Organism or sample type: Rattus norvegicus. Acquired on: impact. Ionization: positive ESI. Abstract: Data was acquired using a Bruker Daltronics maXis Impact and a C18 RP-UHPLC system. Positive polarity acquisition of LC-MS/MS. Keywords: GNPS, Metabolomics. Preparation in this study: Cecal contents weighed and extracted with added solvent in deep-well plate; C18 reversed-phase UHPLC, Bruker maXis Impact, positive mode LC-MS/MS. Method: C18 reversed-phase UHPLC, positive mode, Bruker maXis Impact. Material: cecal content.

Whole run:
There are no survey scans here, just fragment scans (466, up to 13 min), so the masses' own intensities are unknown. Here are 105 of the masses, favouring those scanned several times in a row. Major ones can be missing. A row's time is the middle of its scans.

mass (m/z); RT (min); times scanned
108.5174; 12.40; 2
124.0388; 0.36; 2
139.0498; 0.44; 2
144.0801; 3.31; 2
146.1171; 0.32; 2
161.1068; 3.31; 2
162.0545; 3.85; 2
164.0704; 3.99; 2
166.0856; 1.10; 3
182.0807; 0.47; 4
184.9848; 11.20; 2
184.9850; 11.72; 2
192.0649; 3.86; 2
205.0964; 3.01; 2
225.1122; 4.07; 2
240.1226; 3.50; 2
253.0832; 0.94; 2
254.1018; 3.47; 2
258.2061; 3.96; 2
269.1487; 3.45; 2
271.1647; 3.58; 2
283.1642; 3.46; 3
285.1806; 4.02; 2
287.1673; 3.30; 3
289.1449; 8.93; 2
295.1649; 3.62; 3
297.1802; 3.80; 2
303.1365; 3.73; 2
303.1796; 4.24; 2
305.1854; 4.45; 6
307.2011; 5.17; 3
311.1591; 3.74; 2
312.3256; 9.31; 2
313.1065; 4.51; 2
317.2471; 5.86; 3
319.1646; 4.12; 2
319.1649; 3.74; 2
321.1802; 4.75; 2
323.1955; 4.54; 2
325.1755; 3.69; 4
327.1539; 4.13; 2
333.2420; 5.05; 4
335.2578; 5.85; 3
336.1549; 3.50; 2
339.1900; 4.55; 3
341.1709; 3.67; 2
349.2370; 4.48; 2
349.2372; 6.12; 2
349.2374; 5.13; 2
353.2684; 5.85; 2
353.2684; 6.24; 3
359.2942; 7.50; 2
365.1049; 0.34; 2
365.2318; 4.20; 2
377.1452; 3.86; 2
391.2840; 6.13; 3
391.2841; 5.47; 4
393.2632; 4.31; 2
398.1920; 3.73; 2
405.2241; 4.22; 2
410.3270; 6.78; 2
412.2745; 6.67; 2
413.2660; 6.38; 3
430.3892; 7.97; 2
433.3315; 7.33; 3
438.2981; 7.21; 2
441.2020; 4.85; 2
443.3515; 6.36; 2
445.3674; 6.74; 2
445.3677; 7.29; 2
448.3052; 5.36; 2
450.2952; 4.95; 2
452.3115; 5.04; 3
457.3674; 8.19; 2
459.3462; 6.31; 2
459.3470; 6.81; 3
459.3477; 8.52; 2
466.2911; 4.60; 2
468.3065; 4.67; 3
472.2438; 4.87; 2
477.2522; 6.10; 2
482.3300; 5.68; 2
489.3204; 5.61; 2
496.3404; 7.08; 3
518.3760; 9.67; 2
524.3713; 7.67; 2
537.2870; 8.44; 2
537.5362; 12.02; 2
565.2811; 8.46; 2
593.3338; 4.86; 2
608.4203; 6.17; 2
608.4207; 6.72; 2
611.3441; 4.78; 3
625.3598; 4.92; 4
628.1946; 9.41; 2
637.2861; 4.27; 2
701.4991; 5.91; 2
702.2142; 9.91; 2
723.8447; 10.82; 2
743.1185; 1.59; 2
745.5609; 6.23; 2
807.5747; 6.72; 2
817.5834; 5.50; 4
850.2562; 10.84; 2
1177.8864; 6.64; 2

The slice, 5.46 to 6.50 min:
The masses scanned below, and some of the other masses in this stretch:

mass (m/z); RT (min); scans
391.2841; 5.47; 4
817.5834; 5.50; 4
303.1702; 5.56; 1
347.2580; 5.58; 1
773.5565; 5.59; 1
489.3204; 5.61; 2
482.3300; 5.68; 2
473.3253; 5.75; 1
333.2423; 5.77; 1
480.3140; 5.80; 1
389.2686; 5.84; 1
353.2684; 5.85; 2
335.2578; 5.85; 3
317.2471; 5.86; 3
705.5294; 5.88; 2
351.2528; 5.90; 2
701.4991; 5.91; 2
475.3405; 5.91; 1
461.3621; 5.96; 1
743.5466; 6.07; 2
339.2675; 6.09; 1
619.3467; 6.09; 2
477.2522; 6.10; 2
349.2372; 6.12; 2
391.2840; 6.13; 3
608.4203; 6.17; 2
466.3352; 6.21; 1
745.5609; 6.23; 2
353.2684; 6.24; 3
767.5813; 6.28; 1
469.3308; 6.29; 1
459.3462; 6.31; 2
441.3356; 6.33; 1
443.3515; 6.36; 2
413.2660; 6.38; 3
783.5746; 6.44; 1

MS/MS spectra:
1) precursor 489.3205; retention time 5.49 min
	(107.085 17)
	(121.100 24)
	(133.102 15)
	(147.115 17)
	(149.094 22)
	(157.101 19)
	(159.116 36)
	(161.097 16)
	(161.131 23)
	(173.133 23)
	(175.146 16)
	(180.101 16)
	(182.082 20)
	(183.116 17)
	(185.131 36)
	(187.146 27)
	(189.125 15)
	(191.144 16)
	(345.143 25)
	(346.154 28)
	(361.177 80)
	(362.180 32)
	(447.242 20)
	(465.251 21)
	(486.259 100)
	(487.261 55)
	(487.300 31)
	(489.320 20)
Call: Best ion formula, uncertain: C29H45O6+. Some main peaks are unassigned, so the spectrum may be mixed.

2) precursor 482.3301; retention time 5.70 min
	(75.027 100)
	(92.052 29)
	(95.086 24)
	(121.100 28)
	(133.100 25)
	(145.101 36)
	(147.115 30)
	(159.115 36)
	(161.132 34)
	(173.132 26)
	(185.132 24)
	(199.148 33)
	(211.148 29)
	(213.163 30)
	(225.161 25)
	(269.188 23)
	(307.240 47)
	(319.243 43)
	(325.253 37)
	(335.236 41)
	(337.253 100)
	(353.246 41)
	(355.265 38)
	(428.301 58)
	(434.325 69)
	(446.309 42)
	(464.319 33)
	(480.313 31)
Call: Ion C27H48NO4S+, likely [M+H]+ of C27H47NO4S; structure open. Estimated probability 0.97.
Chance of each structure for C27H47NO4S [M+H]+:
- CSCCNC(=O)CCC(C)C1CCC2C3C(O)C(O)C4CC(O)CCC4(C)C3CCC12C, p=47%
- CSCCNC(=O)CCC(C)C1CCC2C3C(O)CC4CC(O)CCC4(C)C3CC(O)C12C, p=6%
- none of these, p=47%
Peak assignments:
- 75.027 = C3H7S+
- 92.052 = C3H10NS+
- 121.100 = C9H13+
- 133.100 = C10H13+
- 145.101 = C11H13+
- 161.132 = C12H17+
- 173.132 = C13H17+
- 185.132 = C14H17+
- 199.148 = C15H19+
- 211.148 = C16H19+
- 213.163 = C16H21+
- 319.243 = C21H35S+ loss of C6H13NO4
- 325.253 = C20H37OS+ loss of C7H11NO3
- 335.236 = C24H31O+
- 353.246 = C24H33O2+
- 355.265 = C21H39O2S+ loss of C6H9NO2
- 434.325 = C26H44NO4+ loss of CH4S
- 446.309 = C27H44NO2S+ loss of 2 H2O
- 464.319 = C27H46NO3S+ loss of H2O

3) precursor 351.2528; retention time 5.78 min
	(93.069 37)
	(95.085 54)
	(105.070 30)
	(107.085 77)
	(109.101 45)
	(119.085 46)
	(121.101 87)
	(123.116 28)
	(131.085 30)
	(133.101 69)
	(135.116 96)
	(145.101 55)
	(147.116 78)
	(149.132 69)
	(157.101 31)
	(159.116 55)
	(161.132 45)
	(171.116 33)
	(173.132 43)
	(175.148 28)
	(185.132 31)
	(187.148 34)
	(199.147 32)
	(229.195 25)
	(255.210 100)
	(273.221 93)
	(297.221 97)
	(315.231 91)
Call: Ion C21H35O4+, likely [M+H]+ of C21H34O4; structure open. Estimated probability 0.89.
Peak assignments:
- 93.069 = C7H9+
- 95.085 = C7H11+
- 105.070 = C8H9+
- 107.085 = C8H11+
- 109.101 = C8H13+
- 119.085 = C9H11+
- 121.101 = C9H13+
- 123.116 = C9H15+
- 131.085 = C10H11+
- 133.101 = C10H13+
- 135.116 = C10H15+
- 145.101 = C11H13+
- 147.116 = C11H15+
- 149.132 = C11H17+
- 157.101 = C12H13+
- 159.116 = C12H15+ loss of C9H20O4
- 161.132 = C12H17+ loss of C9H18O4
- 171.116 = C13H15+
- 173.132 = C13H17+ loss of C8H18O4
- 175.148 = C13H19+ loss of C8H16O4
- 185.132 = C14H17+
- 187.148 = C14H19+ loss of C7H16O4
- 229.195 = C17H25+ loss of C4H10O4
- 255.210 = C19H27+
- 273.221 = C19H29O+ loss of C2H6O3
- 297.221 = C21H29O+ loss of 3 H2O
- 315.231 = C21H31O2+ loss of 2 H2O

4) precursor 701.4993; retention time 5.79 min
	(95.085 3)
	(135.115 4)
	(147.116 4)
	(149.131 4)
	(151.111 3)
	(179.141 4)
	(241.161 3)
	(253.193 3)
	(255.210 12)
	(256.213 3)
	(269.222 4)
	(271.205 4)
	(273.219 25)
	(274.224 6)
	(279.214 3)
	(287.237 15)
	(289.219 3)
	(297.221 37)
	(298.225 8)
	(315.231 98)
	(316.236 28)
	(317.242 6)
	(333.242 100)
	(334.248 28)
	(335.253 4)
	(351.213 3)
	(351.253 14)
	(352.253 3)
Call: Elutes with scan 3, and together they fit one molecule, C21H34O4, as [M+H]+ there and [2M+H]+ here. That would make the ion C42H69O8+.
Peak assignments:
- 149.131 = C11H17+
- 255.210 = C19H27+
- 273.219 = C19H29O+
- 287.237 = C20H31O+
- 297.221 = C21H29O+
- 315.231 = C21H31O2+
- 333.242 = C21H33O3+
- 351.253 = C21H35O4+

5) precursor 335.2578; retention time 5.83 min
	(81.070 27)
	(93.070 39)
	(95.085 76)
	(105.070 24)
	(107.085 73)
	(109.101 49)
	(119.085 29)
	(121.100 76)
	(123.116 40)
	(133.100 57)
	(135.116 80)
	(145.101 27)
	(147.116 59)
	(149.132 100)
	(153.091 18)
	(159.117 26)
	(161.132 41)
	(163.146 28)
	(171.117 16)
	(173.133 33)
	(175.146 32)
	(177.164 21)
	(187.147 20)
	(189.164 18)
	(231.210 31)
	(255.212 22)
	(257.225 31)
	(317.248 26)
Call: The ion is C21H35O3+. Estimated probability 1.00.
Peak assignments:
- 81.070 = C6H9+
- 93.070 = C7H9+
- 95.085 = C7H11+
- 105.070 = C8H9+
- 107.085 = C8H11+
- 109.101 = C8H13+
- 119.085 = C9H11+
- 121.100 = C9H13+
- 123.116 = C9H15+
- 133.100 = C10H13+
- 135.116 = C10H15+
- 145.101 = C11H13+ loss of C10H22O3
- 147.116 = C11H15+ loss of C10H20O3
- 149.132 = C11H17+ loss of C10H18O3
- 153.091 = C9H13O2+ loss of C12H22O
- 159.117 = C12H15+ loss of C9H20O3
- 161.132 = C12H17+ loss of C9H18O3
- 171.117 = C13H15+
- 173.133 = C13H17+ loss of C8H18O3
- 177.164 = C13H21+ loss of C8H14O3
- 187.147 = C14H19+ loss of C7H16O3
- 189.164 = C14H21+ loss of C7H14O3
- 231.210 = C17H27+ loss of C4H8O3
- 257.225 = C19H29+ loss of C2H6O3
- 317.248 = C21H33O2+ loss of H2O

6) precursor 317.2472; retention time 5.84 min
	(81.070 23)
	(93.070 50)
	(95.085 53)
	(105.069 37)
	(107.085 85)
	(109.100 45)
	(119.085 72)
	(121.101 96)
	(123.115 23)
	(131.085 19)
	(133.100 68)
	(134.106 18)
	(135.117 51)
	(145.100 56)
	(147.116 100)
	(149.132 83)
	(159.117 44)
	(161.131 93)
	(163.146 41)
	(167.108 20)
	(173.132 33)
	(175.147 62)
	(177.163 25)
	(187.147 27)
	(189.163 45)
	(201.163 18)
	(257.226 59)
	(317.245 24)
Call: The ion is C21H33O2+. Estimated probability 1.00. Class: Steroids and steroid derivatives.
Peak assignments:
- 81.070 = C6H9+
- 93.070 = C7H9+
- 95.085 = C7H11+
- 105.069 = C8H9+
- 107.085 = C8H11+
- 109.100 = C8H13+
- 119.085 = C9H11+ loss of C12H22O2
- 121.101 = C9H13+ loss of C12H20O2
- 131.085 = C10H11+ loss of C11H22O2
- 133.100 = C10H13+ loss of C11H20O2
- 135.117 = C10H15+ loss of C11H18O2
- 145.100 = C11H13+ loss of C10H20O2
- 147.116 = C11H15+ loss of C10H18O2
- 149.132 = C11H17+ loss of C10H16O2
- 159.117 = C12H15+ loss of C9H18O2
- 161.131 = C12H17+ loss of C9H16O2
- 173.132 = C13H17+ loss of C8H16O2
- 175.147 = C13H19+ loss of C8H14O2
- 177.163 = C13H21+ loss of C8H12O2
- 187.147 = C14H19+ loss of C7H14O2
- 189.163 = C14H21+ loss of C7H12O2
- 201.163 = C15H21+ loss of C6H12O2
- 257.226 = C19H29+ loss of C2H4O2
- 317.245 = C21H33O2+ (precursor)

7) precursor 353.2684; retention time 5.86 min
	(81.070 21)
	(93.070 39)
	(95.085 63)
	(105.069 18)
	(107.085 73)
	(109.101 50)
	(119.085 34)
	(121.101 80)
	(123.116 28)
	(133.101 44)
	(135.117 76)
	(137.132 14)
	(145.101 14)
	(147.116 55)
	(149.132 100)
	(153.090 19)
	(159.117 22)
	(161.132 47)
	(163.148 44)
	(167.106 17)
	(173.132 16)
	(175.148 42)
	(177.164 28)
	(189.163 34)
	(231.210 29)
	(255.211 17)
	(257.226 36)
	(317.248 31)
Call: Ion C21H37O4+, likely [M+H]+ of C21H36O4; structure open. Estimated probability 0.85.
Peak assignments:
- 81.070 = C6H9+
- 93.070 = C7H9+
- 95.085 = C7H11+
- 105.069 = C8H9+
- 107.085 = C8H11+
- 109.101 = C8H13+
- 119.085 = C9H11+
- 121.101 = C9H13+
- 123.116 = C9H15+
- 133.101 = C10H13+
- 135.117 = C10H15+
- 137.132 = C10H17+
- 145.101 = C11H13+
- 147.116 = C11H15+
- 149.132 = C11H17+
- 153.090 = C9H13O2+
- 159.117 = C12H15+
- 161.132 = C12H17+ loss of C9H20O4
- 163.148 = C12H19+ loss of C9H18O4
- 167.106 = C10H15O2+ loss of C11H22O2
- 173.132 = C13H17+
- 175.148 = C13H19+ loss of C8H18O4
- 177.164 = C13H21+ loss of C8H16O4
- 189.163 = C14H21+ loss of C7H16O4
- 231.210 = C17H27+ loss of C4H10O4
- 255.211 = C19H27+
- 257.226 = C19H29+
- 317.248 = C21H33O2+ loss of 2 H2O

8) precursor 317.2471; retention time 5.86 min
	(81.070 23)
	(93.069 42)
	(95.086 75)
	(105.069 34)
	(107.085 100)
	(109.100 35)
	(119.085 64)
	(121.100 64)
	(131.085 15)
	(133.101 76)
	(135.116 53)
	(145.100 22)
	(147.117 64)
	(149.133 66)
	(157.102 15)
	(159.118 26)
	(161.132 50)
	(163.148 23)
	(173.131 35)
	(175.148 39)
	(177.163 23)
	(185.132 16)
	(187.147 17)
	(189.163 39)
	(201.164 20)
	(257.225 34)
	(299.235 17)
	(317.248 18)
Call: Comes out with scan 7, and together they fit one molecule, C21H36O4, as [M+H]+ there and [M+H-2H2O]+ here. So this ion is probably C21H33O2+.
Peak assignments:
- 81.070 = C6H9+
- 93.069 = C7H9+
- 95.086 = C7H11+
- 105.069 = C8H9+
- 107.085 = C8H11+
- 109.100 = C8H13+
- 119.085 = C9H11+ loss of C12H22O2
- 121.100 = C9H13+ loss of C12H20O2
- 131.085 = C10H11+ loss of C11H22O2
- 133.101 = C10H13+ loss of C11H20O2
- 135.116 = C10H15+ loss of C11H18O2
- 145.100 = C11H13+ loss of C10H20O2
- 147.117 = C11H15+ loss of C10H18O2
- 149.133 = C11H17+ loss of C10H16O2
- 161.132 = C12H17+ loss of C9H16O2
- 163.148 = C12H19+ loss of C9H14O2
- 173.131 = C13H17+ loss of C8H16O2
- 175.148 = C13H19+ loss of C8H14O2
- 177.163 = C13H21+ loss of C8H12O2
- 185.132 = C14H17+ loss of C7H16O2
- 187.147 = C14H19+ loss of C7H14O2
- 189.163 = C14H21+ loss of C7H12O2
- 201.164 = C15H21+ loss of C6H12O2
- 257.225 = C19H29+ loss of C2H4O2
- 299.235 = C21H31O+ loss of H2O
- 317.248 = C21H33O2+ (precursor)

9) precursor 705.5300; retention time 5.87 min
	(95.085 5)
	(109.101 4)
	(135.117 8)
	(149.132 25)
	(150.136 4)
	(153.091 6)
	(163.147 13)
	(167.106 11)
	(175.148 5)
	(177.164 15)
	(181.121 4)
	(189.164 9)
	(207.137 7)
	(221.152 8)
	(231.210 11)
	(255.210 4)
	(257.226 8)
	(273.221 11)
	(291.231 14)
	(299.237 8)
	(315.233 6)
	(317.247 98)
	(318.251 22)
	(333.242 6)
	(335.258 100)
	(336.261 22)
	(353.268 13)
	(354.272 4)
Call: Appears at about the same time as scan 7, and the two masses fit one molecule, C21H36O4, as [M+H]+ there and [2M+H]+ here. The ion is then C42H73O8+.
Peak assignments:
- 95.085 = C7H11+
- 109.101 = C8H13+
- 135.117 = C10H15+
- 149.132 = C11H17+
- 153.091 = C9H13O2+
- 163.147 = C12H19+
- 167.106 = C10H15O2+
- 175.148 = C13H19+
- 177.164 = C13H21+
- 181.121 = C11H17O2+
- 189.164 = C14H21+
- 207.137 = C13H19O2+
- 221.152 = C14H21O2+
- 231.210 = C17H27+
- 257.226 = C19H29+
- 273.221 = C19H29O+
- 291.231 = C19H31O2+
- 299.237 = C21H31O+
- 317.247 = C21H33O2+
- 333.242 = C21H33O3+
- 335.258 = C21H35O3+
- 353.268 = C21H37O4+

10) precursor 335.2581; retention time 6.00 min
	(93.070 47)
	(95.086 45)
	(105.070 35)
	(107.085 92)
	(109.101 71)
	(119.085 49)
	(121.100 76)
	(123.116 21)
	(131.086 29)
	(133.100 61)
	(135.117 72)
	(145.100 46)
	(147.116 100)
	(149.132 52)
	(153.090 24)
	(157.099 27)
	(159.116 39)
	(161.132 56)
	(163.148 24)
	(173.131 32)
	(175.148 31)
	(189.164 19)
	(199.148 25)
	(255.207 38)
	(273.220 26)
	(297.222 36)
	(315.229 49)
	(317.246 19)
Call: Elutes with scan 7, and together they fit one molecule, C21H36O4, as [M+H]+ there and [M+H-H2O]+ here. The ion is then C21H35O3+.
Chance of each structure for C21H34O3 [M+H]+:
- 11-Keto-pregnanediol, CC(O)C1CCC2C3CCC4CC(O)CCC4(C)C3C(=O)CC12C, p=22%
- CC(=O)C1(O)CCC2C3CCC4CC(O)CCC4(C)C3CCC21C, p=21%
- CC1OC(O)C23CCC4C(CCC5CC(O)CCC54C)C2CCC13, p=3%
- none of these, p=54%
Peak assignments:
- 93.070 = C7H9+
- 95.086 = C7H11+
- 105.070 = C8H9+
- 107.085 = C8H11+
- 109.101 = C8H13+
- 119.085 = C9H11+
- 121.100 = C9H13+
- 123.116 = C9H15+
- 131.086 = C10H11+
- 133.100 = C10H13+
- 135.117 = C10H15+
- 145.100 = C11H13+ loss of C10H22O3
- 147.116 = C11H15+ loss of C10H20O3
- 149.132 = C11H17+ loss of C10H18O3
- 153.090 = C9H13O2+ loss of C12H22O
- 159.116 = C12H15+ loss of C9H20O3
- 161.132 = C12H17+ loss of C9H18O3
- 163.148 = C12H19+ loss of C9H16O3
- 173.131 = C13H17+ loss of C8H18O3
- 175.148 = C13H19+ loss of C8H16O3
- 189.164 = C14H21+ loss of C7H14O3
- 273.220 = C19H29O+ loss of C2H6O2
- 317.246 = C21H33O2+ loss of H2O

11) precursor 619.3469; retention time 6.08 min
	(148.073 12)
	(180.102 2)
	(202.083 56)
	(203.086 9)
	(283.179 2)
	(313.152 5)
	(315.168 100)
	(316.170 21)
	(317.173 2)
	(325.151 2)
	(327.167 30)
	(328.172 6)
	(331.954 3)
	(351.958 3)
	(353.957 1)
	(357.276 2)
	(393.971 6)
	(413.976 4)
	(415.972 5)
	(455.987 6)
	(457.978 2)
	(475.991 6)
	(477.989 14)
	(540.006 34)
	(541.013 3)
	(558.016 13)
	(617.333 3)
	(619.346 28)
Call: Likely Stercobilinogen, CCC1C(=O)NC(Cc2[nH]c(Cc3[nH]c(CC4NC(=O)C(C)C4CC)c(C)c3CCC(=O)O)c(CCC(=O)O)c2C)C1C (C33H48N4O6, [M+Na]+). Estimated probability 0.71.
Chance of each structure for C33H48N4O6 [M+Na]+:
- Stercobilinogen, CCC1C(=O)NC(Cc2[nH]c(Cc3[nH]c(CC4NC(=O)C(C)C4CC)c(C)c3CCC(=O)O)c(CCC(=O)O)c2C)C1C, p=71%
- none of these, p=29%
Peak assignments:
- 148.073 = C7H11NNaO+
- 202.083 = C10H13NNaO2+
- 619.346 = C33H48N4NaO6+ (precursor)

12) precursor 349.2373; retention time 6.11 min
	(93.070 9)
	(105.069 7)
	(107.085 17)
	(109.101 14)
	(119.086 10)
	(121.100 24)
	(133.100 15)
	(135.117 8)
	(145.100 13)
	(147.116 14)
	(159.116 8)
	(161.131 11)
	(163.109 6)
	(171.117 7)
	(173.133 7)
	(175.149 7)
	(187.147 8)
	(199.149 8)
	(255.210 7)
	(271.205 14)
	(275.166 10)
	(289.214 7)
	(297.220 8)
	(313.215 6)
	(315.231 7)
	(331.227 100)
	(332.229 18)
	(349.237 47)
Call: The ion is C21H33O4+. A better scan would help confirm this. Estimated probability 0.98.
Chance of each structure for C21H32O4 [M+H]+:
- CC(=O)C1(O)CCC2C3CCC4CC(O)CCC4(C)C3C(=O)CC21C, p=42%
- none of these, p=58%
Peak assignments:
- 93.070 = C7H9+
- 105.069 = C8H9+
- 107.085 = C8H11+
- 109.101 = C8H13+
- 119.086 = C9H11+
- 133.100 = C10H13+
- 135.117 = C10H15+
- 145.100 = C11H13+
- 147.116 = C11H15+
- 159.116 = C12H15+ loss of C9H18O4
- 161.131 = C12H17+ loss of C9H16O4
- 171.117 = C13H15+ loss of C8H18O4
- 173.133 = C13H17+ loss of C8H16O4
- 187.147 = C14H19+ loss of C7H14O4
- 255.210 = C19H27+ loss of C2H6O4
- 271.205 = C19H27O+ loss of C2H6O3
- 289.214 = C19H29O2+ loss of C2H4O2
- 313.215 = C21H29O2+ loss of 2 H2O
- 331.227 = C21H31O3+ loss of H2O
- 349.237 = C21H33O4+ (precursor)

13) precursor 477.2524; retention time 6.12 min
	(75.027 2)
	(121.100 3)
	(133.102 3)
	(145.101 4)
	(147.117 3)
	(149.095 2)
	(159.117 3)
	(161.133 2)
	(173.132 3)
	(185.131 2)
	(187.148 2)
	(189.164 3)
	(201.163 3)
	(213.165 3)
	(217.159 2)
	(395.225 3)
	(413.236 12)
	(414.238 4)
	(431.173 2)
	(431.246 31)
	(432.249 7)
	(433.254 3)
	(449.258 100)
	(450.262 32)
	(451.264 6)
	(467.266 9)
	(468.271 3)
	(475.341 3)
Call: Mass differences fit CO to 449.258, CH2O2 to 431.246, CH2O2 + H2O to 413.236.

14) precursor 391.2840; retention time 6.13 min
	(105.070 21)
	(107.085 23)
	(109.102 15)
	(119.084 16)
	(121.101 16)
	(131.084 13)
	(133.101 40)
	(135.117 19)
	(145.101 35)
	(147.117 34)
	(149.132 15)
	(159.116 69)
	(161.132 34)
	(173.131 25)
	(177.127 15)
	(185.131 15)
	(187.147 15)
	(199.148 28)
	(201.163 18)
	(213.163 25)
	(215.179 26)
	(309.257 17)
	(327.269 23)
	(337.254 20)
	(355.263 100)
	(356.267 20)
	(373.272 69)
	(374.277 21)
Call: Ion C24H39O4+, likely [M+H]+ of C24H38O4; structure open. Estimated probability 0.80. Class: Steroids and steroid derivatives.
Chance of each structure for C24H38O4 [M+H]+:
- CC(CCC(=O)O)C1CCC2C3CC(=O)C4CC(O)CCC4(C)C3CCC12C, p=9%
- 3beta,7beta-Dihydroxychol-5-en-24-oic Acid, CC(CCC(=O)O)C1CCC2C3C(O)C=C4CC(O)CCC4(C)C3CCC12C, p=5%
- none of these, p=86%
Peak assignments:
- 105.070 = C8H9+
- 107.085 = C8H11+
- 109.102 = C8H13+
- 119.084 = C9H11+
- 121.101 = C9H13+
- 131.084 = C10H11+
- 133.101 = C10H13+
- 135.117 = C10H15+
- 145.101 = C11H13+
- 147.117 = C11H15+
- 149.132 = C11H17+
- 159.116 = C12H15+
- 161.132 = C12H17+
- 173.131 = C13H17+
- 177.127 = C12H17O+
- 185.131 = C14H17+
- 187.147 = C14H19+
- 199.148 = C15H19+ loss of C9H20O4
- 201.163 = C15H21+ loss of C9H18O4
- 213.163 = C16H21+ loss of C8H18O4
- 215.179 = C16H23+ loss of C8H16O4
- 309.257 = C23H33+
- 355.263 = C24H35O2+ loss of 2 H2O
- 373.272 = C24H37O3+ loss of H2O

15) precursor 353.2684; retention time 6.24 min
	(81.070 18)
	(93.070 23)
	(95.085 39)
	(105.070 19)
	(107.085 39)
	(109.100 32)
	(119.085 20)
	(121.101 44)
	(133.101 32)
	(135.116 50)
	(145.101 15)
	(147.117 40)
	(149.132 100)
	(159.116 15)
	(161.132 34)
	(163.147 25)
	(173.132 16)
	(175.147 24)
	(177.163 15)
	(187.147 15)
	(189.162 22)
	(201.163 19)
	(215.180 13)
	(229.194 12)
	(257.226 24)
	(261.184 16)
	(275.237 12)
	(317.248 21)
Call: Ion C21H37O4+, likely [M+H]+ of C21H36O4; structure open. Estimated probability 0.84.
Peak assignments:
- 81.070 = C6H9+
- 93.070 = C7H9+
- 95.085 = C7H11+
- 105.070 = C8H9+
- 107.085 = C8H11+
- 109.100 = C8H13+
- 119.085 = C9H11+
- 121.101 = C9H13+
- 133.101 = C10H13+
- 135.116 = C10H15+
- 145.101 = C11H13+
- 147.117 = C11H15+
- 149.132 = C11H17+
- 159.116 = C12H15+
- 161.132 = C12H17+ loss of C9H20O4
- 163.147 = C12H19+ loss of C9H18O4
- 173.132 = C13H17+
- 175.147 = C13H19+ loss of C8H18O4
- 177.163 = C13H21+ loss of C8H16O4
- 187.147 = C14H19+
- 189.162 = C14H21+ loss of C7H16O4
- 257.226 = C19H29+
- 275.237 = C19H31O+ loss of C2H6O3
- 317.248 = C21H33O2+ loss of 2 H2O

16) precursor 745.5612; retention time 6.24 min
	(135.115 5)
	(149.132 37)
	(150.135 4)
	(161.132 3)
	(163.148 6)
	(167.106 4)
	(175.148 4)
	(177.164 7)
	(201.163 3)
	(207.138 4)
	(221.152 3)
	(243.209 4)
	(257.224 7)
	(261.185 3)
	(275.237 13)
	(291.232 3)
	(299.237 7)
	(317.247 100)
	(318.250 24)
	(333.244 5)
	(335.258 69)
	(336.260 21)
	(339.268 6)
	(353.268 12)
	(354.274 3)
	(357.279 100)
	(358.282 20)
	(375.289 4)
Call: Small ions: 163.148 C12H19+, 149.132 C11H17+, 135.115 C10H15+.

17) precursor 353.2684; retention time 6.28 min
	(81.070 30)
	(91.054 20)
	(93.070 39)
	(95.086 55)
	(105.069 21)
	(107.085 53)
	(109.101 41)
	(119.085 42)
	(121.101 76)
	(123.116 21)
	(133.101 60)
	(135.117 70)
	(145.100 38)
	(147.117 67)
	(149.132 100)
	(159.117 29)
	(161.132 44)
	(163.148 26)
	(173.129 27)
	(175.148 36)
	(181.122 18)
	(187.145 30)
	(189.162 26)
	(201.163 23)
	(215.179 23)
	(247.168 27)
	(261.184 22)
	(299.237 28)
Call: Ion C21H37O4+, likely [M+H]+ of C21H36O4; structure open. Estimated probability 0.83.
Peak assignments:
- 81.070 = C6H9+
- 91.054 = C7H7+
- 93.070 = C7H9+
- 95.086 = C7H11+
- 105.069 = C8H9+
- 107.085 = C8H11+
- 109.101 = C8H13+
- 119.085 = C9H11+
- 121.101 = C9H13+
- 123.116 = C9H15+
- 133.101 = C10H13+
- 135.117 = C10H15+
- 145.100 = C11H13+
- 147.117 = C11H15+
- 149.132 = C11H17+
- 159.117 = C12H15+
- 161.132 = C12H17+ loss of C9H20O4
- 163.148 = C12H19+ loss of C9H18O4
- 175.148 = C13H19+ loss of C8H18O4
- 181.122 = C11H17O2+ loss of C10H20O2
- 189.162 = C14H21+ loss of C7H16O4
- 299.237 = C21H31O+ loss of 3 H2O

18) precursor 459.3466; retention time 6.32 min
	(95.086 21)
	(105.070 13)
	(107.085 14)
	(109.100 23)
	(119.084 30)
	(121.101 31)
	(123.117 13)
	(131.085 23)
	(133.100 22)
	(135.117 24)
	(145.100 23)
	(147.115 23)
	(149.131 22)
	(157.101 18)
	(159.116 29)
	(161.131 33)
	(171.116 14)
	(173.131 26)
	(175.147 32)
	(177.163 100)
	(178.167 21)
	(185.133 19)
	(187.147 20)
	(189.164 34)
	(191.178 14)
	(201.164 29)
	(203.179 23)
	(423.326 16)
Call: Ion C29H47O4+, likely [M+H]+ of C29H46O4; structure open. Estimated probability 0.92.
Peak assignments:
- 95.086 = C7H11+
- 105.070 = C8H9+
- 107.085 = C8H11+
- 109.100 = C8H13+
- 119.084 = C9H11+
- 121.101 = C9H13+
- 123.117 = C9H15+
- 131.085 = C10H11+
- 133.100 = C10H13+
- 135.117 = C10H15+
- 145.100 = C11H13+
- 147.115 = C11H15+
- 149.131 = C11H17+
- 157.101 = C12H13+
- 159.116 = C12H15+
- 161.131 = C12H17+
- 171.116 = C13H15+
- 175.147 = C13H19+
- 177.163 = C13H21+
- 185.133 = C14H17+
- 187.147 = C14H19+
- 189.164 = C14H21+
- 191.178 = C14H23+
- 203.179 = C15H23+
- 423.326 = C29H43O2+ loss of 2 H2O

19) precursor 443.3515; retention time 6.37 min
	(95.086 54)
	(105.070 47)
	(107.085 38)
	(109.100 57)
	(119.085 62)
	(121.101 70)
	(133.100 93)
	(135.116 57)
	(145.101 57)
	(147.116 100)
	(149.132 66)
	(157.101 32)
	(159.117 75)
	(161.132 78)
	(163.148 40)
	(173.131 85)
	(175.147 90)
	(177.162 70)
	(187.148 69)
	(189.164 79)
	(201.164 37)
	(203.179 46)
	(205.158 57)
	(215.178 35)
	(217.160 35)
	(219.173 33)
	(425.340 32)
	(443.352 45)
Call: Level 3: related to the [M+H]+ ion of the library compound, C=C(C)C1CCC2(C(=O)O)CCC3(C)C(CCC4C5(C)CCC(=O)C(C)(C)C5C(O)CC43C)C12, with -CO (-27.9949 Da). Ion C29H47O3+, neutral C29H46O3. The formula is firmer than the structure.
Peak assignments:
- 95.086 = C7H11+
- 105.070 = C8H9+
- 107.085 = C8H11+
- 109.100 = C8H13+
- 119.085 = C9H11+
- 121.101 = C9H13+
- 133.100 = C10H13+
- 135.116 = C10H15+
- 145.101 = C11H13+
- 147.116 = C11H15+
- 149.132 = C11H17+
- 157.101 = C12H13+
- 159.117 = C12H15+
- 161.132 = C12H17+
- 163.148 = C12H19+
- 173.131 = C13H17+
- 175.147 = C13H19+
- 187.148 = C14H19+
- 189.164 = C14H21+
- 201.164 = C15H21+
- 203.179 = C15H23+
- 205.158 = C14H21O+
- 215.178 = C16H23+
- 219.173 = C15H23O+
- 425.340 = C29H45O2+ loss of H2O
- 443.352 = C29H47O3+ (precursor)

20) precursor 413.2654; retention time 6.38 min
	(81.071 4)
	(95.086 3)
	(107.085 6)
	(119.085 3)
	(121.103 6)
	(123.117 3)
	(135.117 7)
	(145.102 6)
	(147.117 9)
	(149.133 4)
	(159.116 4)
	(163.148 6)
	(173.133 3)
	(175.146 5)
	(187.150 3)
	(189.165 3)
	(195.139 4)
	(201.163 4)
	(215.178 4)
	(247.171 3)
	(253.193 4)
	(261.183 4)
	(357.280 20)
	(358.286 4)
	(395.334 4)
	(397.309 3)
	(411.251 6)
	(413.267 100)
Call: Ion C24H38NaO4+, likely [M+Na]+ of C24H38O4; structure open. Estimated probability 0.79.
Chance of each structure for C24H38O4 [M+Na]+:
- Apocholic acid, CC(CCC(=O)O)C1CCC2=C3CCC4CC(O)CCC4(C)C3CC(O)C21C, p=27%
- 3beta,6beta-Dihydroxychol-4-en-24-oic Acid, CC(CCC(=O)O)C1CCC2C3CC(O)C4=CC(O)CCC4(C)C3CCC12C, p=8%
- 3beta,7beta-Dihydroxychol-5-en-24-oic Acid, CC(CCC(=O)O)C1CCC2C3C(O)C=C4CC(O)CCC4(C)C3CCC12C, p=7%
- 3beta,7alpha-Dihydroxychol-4-en-24-oic Acid, CC(CCC(=O)O)C1CCC2C3C(O)CC4=CC(O)CCC4(C)C3CCC12C, p=5%
- 3alpha,7alpha-Dihydroxy-5beta-chol-16-en-24-oic Acid, CC(CCC(=O)O)C1=CCC2C3C(O)CC4CC(O)CCC4(C)C3CCC12C, p=4%
- none of these, p=49%
Peak assignments:
- 107.085 = C8H11+
- 119.085 = C9H11+
- 123.117 = C9H15+
- 145.102 = C11H13+
- 147.117 = C11H15+
- 159.116 = C12H15+
- 163.148 = C12H19+
- 175.146 = C13H19+
- 201.163 = C15H21+
- 215.178 = C16H23+ loss of C8H15NaO4
- 253.193 = C19H25+
- 413.267 = C24H38NaO4+ (precursor)

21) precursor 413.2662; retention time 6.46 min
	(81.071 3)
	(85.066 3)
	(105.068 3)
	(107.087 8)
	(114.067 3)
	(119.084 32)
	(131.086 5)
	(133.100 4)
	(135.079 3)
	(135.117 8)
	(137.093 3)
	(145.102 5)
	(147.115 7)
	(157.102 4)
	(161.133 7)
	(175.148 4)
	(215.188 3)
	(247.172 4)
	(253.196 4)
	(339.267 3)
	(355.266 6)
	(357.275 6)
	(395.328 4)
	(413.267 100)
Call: Best ion formula, uncertain: C24H38NaO4+.

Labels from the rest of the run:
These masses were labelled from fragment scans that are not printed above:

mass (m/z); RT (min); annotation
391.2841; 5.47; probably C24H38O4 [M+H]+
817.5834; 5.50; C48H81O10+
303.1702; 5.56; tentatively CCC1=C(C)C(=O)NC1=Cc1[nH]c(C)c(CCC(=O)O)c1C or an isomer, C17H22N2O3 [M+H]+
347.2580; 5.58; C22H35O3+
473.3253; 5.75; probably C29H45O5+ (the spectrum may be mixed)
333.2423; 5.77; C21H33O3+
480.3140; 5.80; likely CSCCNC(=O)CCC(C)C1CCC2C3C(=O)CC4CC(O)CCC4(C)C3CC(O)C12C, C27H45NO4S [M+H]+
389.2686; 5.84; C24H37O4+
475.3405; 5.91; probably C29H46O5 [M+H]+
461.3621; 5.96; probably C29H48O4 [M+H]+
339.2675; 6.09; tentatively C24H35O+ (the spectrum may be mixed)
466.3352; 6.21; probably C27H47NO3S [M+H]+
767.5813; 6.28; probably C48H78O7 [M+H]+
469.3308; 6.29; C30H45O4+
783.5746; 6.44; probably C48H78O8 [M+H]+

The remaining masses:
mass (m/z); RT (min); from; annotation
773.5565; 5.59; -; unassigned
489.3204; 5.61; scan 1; tentatively C29H45O6+ (the spectrum may be mixed)
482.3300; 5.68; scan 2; probably C27H47NO4S [M+H]+
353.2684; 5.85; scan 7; probably C21H36O4 [M+H]+
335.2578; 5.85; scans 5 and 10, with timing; probably [M+H-H2O]+ of the molecule that gives 353.2684 (C21H36O4)
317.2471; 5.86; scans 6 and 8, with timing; probably [M+H-2H2O]+ of the molecule that gives 353.2684 (C21H36O4)
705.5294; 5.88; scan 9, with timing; probably [2M+H]+ of the molecule that gives 353.2684 (C21H36O4)
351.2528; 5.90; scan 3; probably C21H34O4 [M+H]+
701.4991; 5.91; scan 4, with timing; probably [2M+H]+ of the molecule that gives 351.2528 (C21H34O4)
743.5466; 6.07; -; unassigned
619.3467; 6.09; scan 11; likely Stercobilinogen, C33H48N4O6 [M+Na]+
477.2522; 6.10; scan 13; unassigned
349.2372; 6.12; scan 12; probably C21H33O4+
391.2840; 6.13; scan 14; probably C24H38O4 [M+H]+
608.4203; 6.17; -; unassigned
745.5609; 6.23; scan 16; unassigned
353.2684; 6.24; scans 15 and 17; probably C21H36O4 [M+H]+
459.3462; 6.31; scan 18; probably C29H46O4 [M+H]+
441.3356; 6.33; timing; probably [M+H-H2O]+ of the molecule that gives 459.3462 (C29H46O4)
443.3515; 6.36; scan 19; probably C29H46O3 [M+H]+
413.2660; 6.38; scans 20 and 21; probably C24H38O4 [M+Na]+

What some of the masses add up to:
- At 5.85 min, 4 masses probably come from one molecule, C21H36O4: 353.2684 [M+H]+, 335.2578 [M+H-H2O]+, 317.2471 [M+H-2H2O]+ and 705.5294 [2M+H]+.
- At 5.90 min, 2 masses probably come from one molecule, C21H34O4: 351.2528 [M+H]+ and 701.4991 [2M+H]+.
- At 6.31 min, 2 masses probably come from one molecule, C29H46O4: 459.3462 [M+H]+ and 441.3356 [M+H-H2O]+.